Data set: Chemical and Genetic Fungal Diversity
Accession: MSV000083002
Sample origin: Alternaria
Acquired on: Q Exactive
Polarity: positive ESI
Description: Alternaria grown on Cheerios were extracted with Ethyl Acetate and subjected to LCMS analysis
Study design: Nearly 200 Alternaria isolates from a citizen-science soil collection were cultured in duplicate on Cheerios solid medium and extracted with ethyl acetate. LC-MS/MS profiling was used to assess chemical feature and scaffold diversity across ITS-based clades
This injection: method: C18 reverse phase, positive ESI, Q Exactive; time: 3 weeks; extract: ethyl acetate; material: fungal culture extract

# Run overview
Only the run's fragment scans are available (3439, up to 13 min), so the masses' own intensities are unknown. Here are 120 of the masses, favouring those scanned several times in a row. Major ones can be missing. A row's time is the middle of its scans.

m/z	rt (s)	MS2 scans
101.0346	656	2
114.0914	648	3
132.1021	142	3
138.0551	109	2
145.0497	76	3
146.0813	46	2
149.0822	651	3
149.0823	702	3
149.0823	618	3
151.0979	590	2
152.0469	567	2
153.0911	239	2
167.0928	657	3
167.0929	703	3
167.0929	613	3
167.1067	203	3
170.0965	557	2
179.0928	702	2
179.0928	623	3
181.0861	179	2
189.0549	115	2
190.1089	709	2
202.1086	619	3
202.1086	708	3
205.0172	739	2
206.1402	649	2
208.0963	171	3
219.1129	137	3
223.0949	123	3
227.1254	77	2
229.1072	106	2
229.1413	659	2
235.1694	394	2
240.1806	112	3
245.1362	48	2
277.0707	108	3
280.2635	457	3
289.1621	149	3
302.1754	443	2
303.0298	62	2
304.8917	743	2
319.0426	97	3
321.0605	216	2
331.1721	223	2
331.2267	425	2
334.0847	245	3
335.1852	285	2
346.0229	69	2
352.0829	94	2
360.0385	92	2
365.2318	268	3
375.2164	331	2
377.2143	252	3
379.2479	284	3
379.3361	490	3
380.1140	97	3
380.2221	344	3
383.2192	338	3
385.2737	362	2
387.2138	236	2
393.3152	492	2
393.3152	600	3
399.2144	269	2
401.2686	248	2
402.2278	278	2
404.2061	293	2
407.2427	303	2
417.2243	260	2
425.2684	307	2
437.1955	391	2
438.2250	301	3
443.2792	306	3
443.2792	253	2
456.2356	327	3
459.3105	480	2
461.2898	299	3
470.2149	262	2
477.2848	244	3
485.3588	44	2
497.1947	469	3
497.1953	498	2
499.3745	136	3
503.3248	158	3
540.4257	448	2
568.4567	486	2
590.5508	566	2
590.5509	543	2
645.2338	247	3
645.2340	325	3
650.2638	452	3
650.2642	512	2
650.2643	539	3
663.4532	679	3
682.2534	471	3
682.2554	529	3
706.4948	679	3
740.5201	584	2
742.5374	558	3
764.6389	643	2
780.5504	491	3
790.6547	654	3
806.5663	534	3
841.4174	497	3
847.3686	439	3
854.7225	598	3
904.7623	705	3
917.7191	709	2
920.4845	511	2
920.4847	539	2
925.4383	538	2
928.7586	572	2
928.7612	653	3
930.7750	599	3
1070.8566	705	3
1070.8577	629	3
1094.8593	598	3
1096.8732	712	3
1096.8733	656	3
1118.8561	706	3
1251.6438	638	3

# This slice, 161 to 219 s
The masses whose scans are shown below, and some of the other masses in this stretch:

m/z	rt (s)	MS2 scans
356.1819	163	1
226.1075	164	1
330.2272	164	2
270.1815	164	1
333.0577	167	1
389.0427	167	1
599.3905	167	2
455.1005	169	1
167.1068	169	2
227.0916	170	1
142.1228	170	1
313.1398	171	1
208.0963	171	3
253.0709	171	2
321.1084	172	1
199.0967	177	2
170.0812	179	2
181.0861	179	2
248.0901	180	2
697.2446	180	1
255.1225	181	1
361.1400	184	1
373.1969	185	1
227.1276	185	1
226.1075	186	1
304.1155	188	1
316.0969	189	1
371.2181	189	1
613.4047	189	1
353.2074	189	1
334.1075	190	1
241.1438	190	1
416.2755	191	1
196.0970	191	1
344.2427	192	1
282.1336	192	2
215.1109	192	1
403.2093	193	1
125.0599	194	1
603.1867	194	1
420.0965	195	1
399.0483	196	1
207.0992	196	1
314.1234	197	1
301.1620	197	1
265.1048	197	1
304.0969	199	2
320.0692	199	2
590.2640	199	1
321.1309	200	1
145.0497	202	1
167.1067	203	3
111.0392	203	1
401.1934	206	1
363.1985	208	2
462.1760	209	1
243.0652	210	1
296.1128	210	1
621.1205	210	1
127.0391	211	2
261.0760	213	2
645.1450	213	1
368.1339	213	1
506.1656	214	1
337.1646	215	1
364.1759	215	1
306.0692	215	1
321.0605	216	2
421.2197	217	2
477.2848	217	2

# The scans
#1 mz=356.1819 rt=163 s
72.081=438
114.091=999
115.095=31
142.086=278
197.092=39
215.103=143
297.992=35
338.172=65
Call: Composition C16H26N3O6+; not identified further. Estimated probability 0.95.
Annotated peaks:
m/z 338.172 C16H24N3O5+
m/z 215.103 C9H15N2O4+
m/z 142.086 C7H12NO2+
m/z 114.091 C6H12NO+
m/z 72.081 C4H10N+

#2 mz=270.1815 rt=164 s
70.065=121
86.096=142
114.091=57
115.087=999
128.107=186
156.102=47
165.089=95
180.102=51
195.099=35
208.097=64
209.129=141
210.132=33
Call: C13H24N3O3+; most likely C13H23N3O3 as [M+H]+. No structure assigned. Estimated probability 0.74. Likely class: Carboxylic acids and derivatives.
Annotated peaks:
m/z 209.129 C11H17N2O2+
m/z 180.102 C10H14NO2+
m/z 156.102 C8H14NO2+
m/z 128.107 C7H14NO+
m/z 115.087 C5H11N2O+
m/z 114.091 C6H12NO+
m/z 86.096 C5H12N+
m/z 70.065 C4H8N+

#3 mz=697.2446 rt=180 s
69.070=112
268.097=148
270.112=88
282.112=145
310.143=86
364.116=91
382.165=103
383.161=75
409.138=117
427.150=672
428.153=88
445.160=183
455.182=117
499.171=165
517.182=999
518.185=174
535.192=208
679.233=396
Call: Neutral losses: H2O to 679.233, C6H10O5 to 535.192, C6H12O6 to 517.182. Ranked ion formulas (unconfirmed): C31H41N2O16+ 0.79. If right, neutral C31H40N2O16, [M+H]+. If C31H41N2O16+: peaks explained: 679.233 C31H39N2O15+, 535.192 C25H31N2O11+, 517.182 C25H29N2O10+, 499.171 C25H27N2O9+, 455.182 C24H27N2O7+, 445.160 C22H25N2O8+, 427.150 C22H23N2O7+, 409.138 C22H21N2O6+, 383.161 C21H23N2O5+, 382.165 C22H24NO5+, 310.143 C19H20NO3+, 282.112 C17H16NO3+, 270.112 C16H16NO3+, 268.097 C16H14NO3+, 69.070 C5H9+. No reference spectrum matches.

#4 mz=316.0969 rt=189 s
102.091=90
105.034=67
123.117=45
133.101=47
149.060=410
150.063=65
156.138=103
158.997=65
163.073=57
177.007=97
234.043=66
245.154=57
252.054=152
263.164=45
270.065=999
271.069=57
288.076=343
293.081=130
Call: By mass alone: 102.091 C5H12NO+. Formula: undetermined. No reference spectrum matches.

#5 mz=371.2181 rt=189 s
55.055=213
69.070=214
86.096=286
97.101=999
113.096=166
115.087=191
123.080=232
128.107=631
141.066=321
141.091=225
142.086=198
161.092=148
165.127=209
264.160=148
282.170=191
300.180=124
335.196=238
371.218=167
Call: Best ion formula, uncertain: C18H31N2O6+. Another ion of the same compound would help confirm this. Estimated probability 0.53.
Annotated peaks:
m/z 371.218 precursor
m/z 335.196 C18H27N2O4+
m/z 300.180 C15H26NO5+
m/z 282.170 C15H24NO4+
m/z 264.160 C15H22NO3+
m/z 165.127 C11H17O+
m/z 161.092 C6H13N2O3+
m/z 142.086 C7H12NO2+
m/z 141.091 C8H13O2+
m/z 141.066 C6H9N2O2+
m/z 128.107 C7H14NO+
m/z 123.080 C8H11O+
m/z 115.087 C5H11N2O+
m/z 113.096 C7H13O+
m/z 97.101 C7H13+
m/z 86.096 C5H12N+
m/z 69.070 C5H9+
m/z 55.055 C4H7+

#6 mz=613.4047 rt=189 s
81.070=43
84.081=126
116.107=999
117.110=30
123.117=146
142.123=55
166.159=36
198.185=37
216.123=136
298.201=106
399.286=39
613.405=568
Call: C32H57N2O9+; most likely C32H56N2O9 as [M+H]+. No structure assigned. Estimated probability 0.78.
Annotated peaks:
m/z 613.405 precursor
m/z 298.201 C16H28NO4+
m/z 216.123 C10H18NO4+
m/z 142.123 C8H16NO+
m/z 123.117 C9H15+
m/z 116.107 C6H14NO+
m/z 84.081 C5H10N+
m/z 81.070 C6H9+

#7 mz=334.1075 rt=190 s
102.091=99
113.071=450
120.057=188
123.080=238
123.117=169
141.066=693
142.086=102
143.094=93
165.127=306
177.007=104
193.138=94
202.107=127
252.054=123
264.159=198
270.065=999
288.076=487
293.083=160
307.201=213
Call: Likely metal adduct ion. Estimated probability 0.53.

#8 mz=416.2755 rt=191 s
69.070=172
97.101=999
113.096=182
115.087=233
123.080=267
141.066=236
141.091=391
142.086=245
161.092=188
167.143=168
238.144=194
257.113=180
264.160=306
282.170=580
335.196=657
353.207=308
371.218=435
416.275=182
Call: Neutral losses: C2H7N to 371.218. Ranked ion formulas (unconfirmed): C20H38N3O6+ 0.53. If right, neutral C20H37N3O6, [M+H]+. If C20H38N3O6+: peaks explained: 371.218 C18H31N2O6+, 353.207 C18H29N2O5+, 335.196 C18H27N2O4+, 282.170 C15H24NO4+, 257.113 C11H17N2O5+, 238.144 C13H20NO3+, 167.143 C11H19O+, 161.092 C6H13N2O3+, 142.086 C7H12NO2+, 141.091 C8H13O2+, 141.066 C6H9N2O2+, 123.080 C8H11O+, 115.087 C5H11N2O+, 113.096 C7H13O+, 97.101 C7H13+, 69.070 C5H9+. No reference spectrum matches.

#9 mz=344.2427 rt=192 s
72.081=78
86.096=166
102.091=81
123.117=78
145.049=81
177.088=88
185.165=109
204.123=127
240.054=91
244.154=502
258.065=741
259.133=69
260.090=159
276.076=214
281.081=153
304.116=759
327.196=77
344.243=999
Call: Composition C18H34NO5+; not identified further. This scan alone may not settle the call. Much of the strong signal is not assigned to this ion.

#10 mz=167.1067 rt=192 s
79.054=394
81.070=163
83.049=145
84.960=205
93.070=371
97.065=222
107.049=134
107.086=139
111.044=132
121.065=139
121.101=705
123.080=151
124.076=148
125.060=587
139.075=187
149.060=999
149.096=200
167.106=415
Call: Composition C10H15O2+; not identified further. Estimated probability 1.00.
Annotated peaks:
m/z 167.106 precursor
m/z 149.096 C10H13O+
m/z 139.075 C8H11O2+
m/z 125.060 C7H9O2+
m/z 123.080 C8H11O+
m/z 121.101 C9H13+
m/z 121.065 C8H9O+
m/z 111.044 C6H7O2+
m/z 107.086 C8H11+
m/z 107.049 C7H7O+
m/z 97.065 C6H9O+
m/z 93.070 C7H9+
m/z 83.049 C5H7O+
m/z 81.070 C6H9+
m/z 79.054 C6H7+

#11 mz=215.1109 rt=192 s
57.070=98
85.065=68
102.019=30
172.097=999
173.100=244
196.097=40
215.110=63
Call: Composition C10H16NO4+; not identified further. The selected precursor is its M+1 isotope peak. Estimated probability 0.98.

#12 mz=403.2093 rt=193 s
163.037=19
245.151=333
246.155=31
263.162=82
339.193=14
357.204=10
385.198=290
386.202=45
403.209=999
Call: C21H32NaO6+; most likely C21H32O6 as [M+Na]+. No structure assigned. Estimated probability 0.74.
Annotated peaks:
m/z 403.209 precursor
m/z 385.198 C21H30NaO5+
m/z 339.193 C20H28NaO3+
m/z 263.162 C14H24NaO3+
m/z 245.151 C14H22NaO2+
m/z 163.037 C7H8NaO3+

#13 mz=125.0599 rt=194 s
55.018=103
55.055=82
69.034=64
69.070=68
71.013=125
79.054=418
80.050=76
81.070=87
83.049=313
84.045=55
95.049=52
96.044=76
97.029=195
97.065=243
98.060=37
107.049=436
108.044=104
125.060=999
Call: C7H9O2+; most likely C7H8O2 as [M+H]+. No structure assigned. Estimated probability 0.86.
Annotated peaks:
m/z 125.060 precursor
m/z 107.049 C7H7O+
m/z 97.065 C6H9O+
m/z 97.029 C5H5O2+
m/z 95.049 C6H7O+
m/z 83.049 C5H7O+
m/z 81.070 C6H9+
m/z 79.054 C6H7+
m/z 71.013 C3H3O2+
m/z 69.070 C5H9+
m/z 69.034 C4H5O+
m/z 55.055 C4H7+
m/z 55.018 C3H3O+

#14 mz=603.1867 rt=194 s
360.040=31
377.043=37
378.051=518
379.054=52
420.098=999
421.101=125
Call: Best ion formula, uncertain: C28H34NaO13+. The selected precursor is its M+2 isotope peak. Estimated probability 0.51.

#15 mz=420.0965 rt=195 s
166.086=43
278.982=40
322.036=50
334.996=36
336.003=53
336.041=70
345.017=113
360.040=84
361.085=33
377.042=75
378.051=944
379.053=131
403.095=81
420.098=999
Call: Reads as iron adduct ion (FeC18H24N2O6+). Estimated probability 0.83.

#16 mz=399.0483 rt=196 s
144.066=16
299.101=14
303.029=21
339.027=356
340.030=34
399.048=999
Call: C15H18Cl2N2NaO5+; most likely C15H18Cl2N2O5 as [M+Na]+. No structure assigned. Another ion of the same compound would help confirm this. Estimated probability 0.71.
Annotated peaks:
m/z 399.048 precursor
m/z 339.027 C13H14Cl2N2NaO3+
m/z 303.029 C12H13Cl2N2O3+
m/z 144.066 C6H10NO3+

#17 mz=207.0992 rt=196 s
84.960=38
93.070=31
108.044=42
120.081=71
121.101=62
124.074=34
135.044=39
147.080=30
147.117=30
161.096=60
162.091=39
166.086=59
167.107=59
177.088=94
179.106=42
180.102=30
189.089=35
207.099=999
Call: Neutral losses: H2O to 189.089, CH2O to 177.088. By mass alone: 121.101 C9H13+, 93.070 C7H9+. Formula: undetermined. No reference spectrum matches.

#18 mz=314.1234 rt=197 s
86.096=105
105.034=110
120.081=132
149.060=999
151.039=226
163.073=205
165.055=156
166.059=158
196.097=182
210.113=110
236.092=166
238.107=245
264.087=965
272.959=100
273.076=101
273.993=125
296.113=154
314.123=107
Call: Best ion formula, uncertain: C14H20NO7+. Estimated probability 0.84.
Annotated peaks:
m/z 314.123 precursor
m/z 296.113 C14H18NO6+
m/z 264.087 C13H14NO5+
m/z 238.107 C12H16NO4+
m/z 236.092 C12H14NO4+
m/z 210.113 C11H16NO3+
m/z 196.097 C10H14NO3+
m/z 165.055 C9H9O3+
m/z 151.039 C8H7O3+
m/z 149.060 C9H9O2+
m/z 120.081 C8H10N+
m/z 105.034 C7H5O+
m/z 86.096 C5H12N+

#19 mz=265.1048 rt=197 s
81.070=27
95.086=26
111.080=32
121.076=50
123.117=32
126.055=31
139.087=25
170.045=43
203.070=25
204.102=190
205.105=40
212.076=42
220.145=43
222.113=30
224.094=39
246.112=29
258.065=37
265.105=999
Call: Best ion formula, uncertain: C12H18NaO5+. Another ion of the same compound would help confirm this.

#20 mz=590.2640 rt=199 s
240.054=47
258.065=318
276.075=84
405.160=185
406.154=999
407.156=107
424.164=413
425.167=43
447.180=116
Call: Formula: undetermined. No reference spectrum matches.

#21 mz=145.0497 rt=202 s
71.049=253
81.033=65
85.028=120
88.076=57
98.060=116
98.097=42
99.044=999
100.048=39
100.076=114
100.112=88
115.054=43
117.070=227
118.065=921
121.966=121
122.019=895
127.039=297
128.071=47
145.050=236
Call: Composition C6H9O4+; not identified further. Another ion of the same compound would help confirm this.

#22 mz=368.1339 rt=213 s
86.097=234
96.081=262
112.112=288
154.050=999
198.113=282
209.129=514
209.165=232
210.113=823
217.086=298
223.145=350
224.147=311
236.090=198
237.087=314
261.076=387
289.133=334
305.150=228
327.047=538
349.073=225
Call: Best ion formula, uncertain: C17H22NO8+. Estimated probability 0.78.
Annotated peaks:
m/z 261.076 C14H13O5+
m/z 217.086 C13H13O3+
m/z 210.113 C11H16NO3+
m/z 198.113 C10H16NO3+
m/z 154.050 C7H8NO3+
m/z 112.112 C7H14N+
m/z 96.081 C6H10N+
m/z 86.097 C5H12N+

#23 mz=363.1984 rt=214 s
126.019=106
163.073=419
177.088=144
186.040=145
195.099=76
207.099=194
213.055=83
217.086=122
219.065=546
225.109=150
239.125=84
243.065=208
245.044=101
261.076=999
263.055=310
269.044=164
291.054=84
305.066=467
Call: Best ion formula, uncertain: C13H27N6O6+. This scan alone may not settle the call. Much of the strong signal is not assigned to this ion.

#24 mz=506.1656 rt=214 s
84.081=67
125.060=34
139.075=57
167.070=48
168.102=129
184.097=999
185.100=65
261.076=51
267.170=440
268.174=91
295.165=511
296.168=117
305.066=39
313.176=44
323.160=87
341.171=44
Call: By mass alone: 139.075 C8H11O2+, 84.081 C5H10N+. Formula: undetermined. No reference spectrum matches.

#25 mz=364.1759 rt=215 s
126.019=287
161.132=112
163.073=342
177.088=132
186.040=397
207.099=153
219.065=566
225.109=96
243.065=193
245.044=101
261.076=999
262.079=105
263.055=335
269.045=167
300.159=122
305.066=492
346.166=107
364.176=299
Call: C19H26NO6+; most likely C19H25NO6 as [M+H]+. No structure assigned. Estimated probability 0.86.
Annotated peaks:
m/z 364.176 precursor
m/z 346.166 C19H24NO5+
m/z 300.159 C18H22NO3+
m/z 263.055 C13H11O6+
m/z 261.076 C14H13O5+
m/z 219.065 C12H11O4+
m/z 186.040 C7H8NO5+
m/z 161.132 C12H17+
m/z 126.019 C5H4NO3+

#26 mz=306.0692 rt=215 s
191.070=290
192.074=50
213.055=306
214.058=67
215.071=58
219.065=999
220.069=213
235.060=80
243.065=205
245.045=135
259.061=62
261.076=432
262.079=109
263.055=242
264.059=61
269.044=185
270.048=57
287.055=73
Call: Best ion formula, uncertain: C15H13O7+. The selected precursor is its M+1 isotope peak. Estimated probability 0.75.

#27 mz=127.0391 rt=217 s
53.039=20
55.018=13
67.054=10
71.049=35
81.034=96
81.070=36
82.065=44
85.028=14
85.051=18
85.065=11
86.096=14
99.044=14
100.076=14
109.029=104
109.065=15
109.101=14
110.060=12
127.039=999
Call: Neutral losses: H2O to 109.029, CO to 99.044, CH2O2 to 81.034, C2H2O3 to 53.039. By mass alone: 109.029 C6H5O2+, 99.044 C5H7O2+, 85.028 C4H5O2+, 81.034 C5H5O+, 71.049 C4H7O+, 67.054 C5H7+, 55.018 C3H3O+, 53.039 C4H5+. Formula: undetermined. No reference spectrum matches.

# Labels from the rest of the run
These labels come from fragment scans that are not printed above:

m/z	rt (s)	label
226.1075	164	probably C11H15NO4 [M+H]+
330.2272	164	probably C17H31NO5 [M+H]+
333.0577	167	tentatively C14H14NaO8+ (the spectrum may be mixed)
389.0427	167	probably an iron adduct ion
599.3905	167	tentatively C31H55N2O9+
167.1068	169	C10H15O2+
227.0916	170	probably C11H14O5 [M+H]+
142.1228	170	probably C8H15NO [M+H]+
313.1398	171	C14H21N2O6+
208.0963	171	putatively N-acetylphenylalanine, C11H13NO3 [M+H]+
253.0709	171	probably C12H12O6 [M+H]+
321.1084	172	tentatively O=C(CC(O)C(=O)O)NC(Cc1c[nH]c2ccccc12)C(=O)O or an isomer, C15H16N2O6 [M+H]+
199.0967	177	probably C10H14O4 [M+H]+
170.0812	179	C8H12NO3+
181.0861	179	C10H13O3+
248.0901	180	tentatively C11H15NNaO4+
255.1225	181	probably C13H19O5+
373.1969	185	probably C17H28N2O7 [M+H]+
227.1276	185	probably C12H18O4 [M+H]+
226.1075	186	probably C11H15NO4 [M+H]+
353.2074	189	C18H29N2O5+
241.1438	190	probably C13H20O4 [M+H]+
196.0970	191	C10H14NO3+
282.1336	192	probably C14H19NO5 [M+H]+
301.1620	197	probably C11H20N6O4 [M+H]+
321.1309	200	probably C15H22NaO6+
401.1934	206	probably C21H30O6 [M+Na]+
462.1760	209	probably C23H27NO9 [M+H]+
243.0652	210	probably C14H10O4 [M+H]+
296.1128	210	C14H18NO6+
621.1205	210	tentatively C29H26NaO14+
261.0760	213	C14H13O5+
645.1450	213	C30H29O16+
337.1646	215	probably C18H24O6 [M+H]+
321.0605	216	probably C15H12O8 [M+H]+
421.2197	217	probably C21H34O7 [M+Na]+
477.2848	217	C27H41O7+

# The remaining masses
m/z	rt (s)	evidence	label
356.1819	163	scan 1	C16H26N3O6+
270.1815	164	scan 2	probably C13H23N3O3 [M+H]+
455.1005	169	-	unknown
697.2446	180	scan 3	unknown
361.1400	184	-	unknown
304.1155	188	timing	probably [M+Na]+ of the molecule that gives 282.1336 (C14H19NO5)
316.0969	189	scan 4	unknown
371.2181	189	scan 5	tentatively C18H31N2O6+
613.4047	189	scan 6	probably C32H56N2O9 [M+H]+
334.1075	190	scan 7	probably a metal adduct ion
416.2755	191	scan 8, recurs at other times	unknown (perhaps background, or a peak's tail)
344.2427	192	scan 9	probably C18H34NO5+ (the spectrum may be mixed)
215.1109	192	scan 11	perhaps an isotope peak of C10H16NO4+
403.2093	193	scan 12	probably C21H32O6 [M+Na]+
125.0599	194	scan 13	probably C7H8O2 [M+H]+
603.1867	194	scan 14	perhaps an isotope peak of C28H34NaO13+
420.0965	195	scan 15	probably an iron adduct ion
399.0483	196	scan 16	probably C15H18Cl2N2O5 [M+Na]+
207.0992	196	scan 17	unknown
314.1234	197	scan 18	tentatively C14H20NO7+
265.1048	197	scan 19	tentatively C12H18NaO5+
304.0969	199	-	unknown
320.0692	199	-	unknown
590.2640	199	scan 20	unknown
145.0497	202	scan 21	probably C6H9O4+
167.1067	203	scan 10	C10H15O2+
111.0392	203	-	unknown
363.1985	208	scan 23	tentatively C13H27N6O6+ (the spectrum may be mixed)
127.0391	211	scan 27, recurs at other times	unknown (perhaps background, or a peak's tail)
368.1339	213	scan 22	tentatively C17H22NO8+
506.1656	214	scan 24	unknown
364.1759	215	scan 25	probably C19H25NO6 [M+H]+
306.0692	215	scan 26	perhaps an isotope peak of C15H13O7+

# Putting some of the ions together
- At 192 s, 2 masses probably come from one molecule, C14H19NO5: 282.1336 [M+H]+ and 304.1155 [M+Na]+.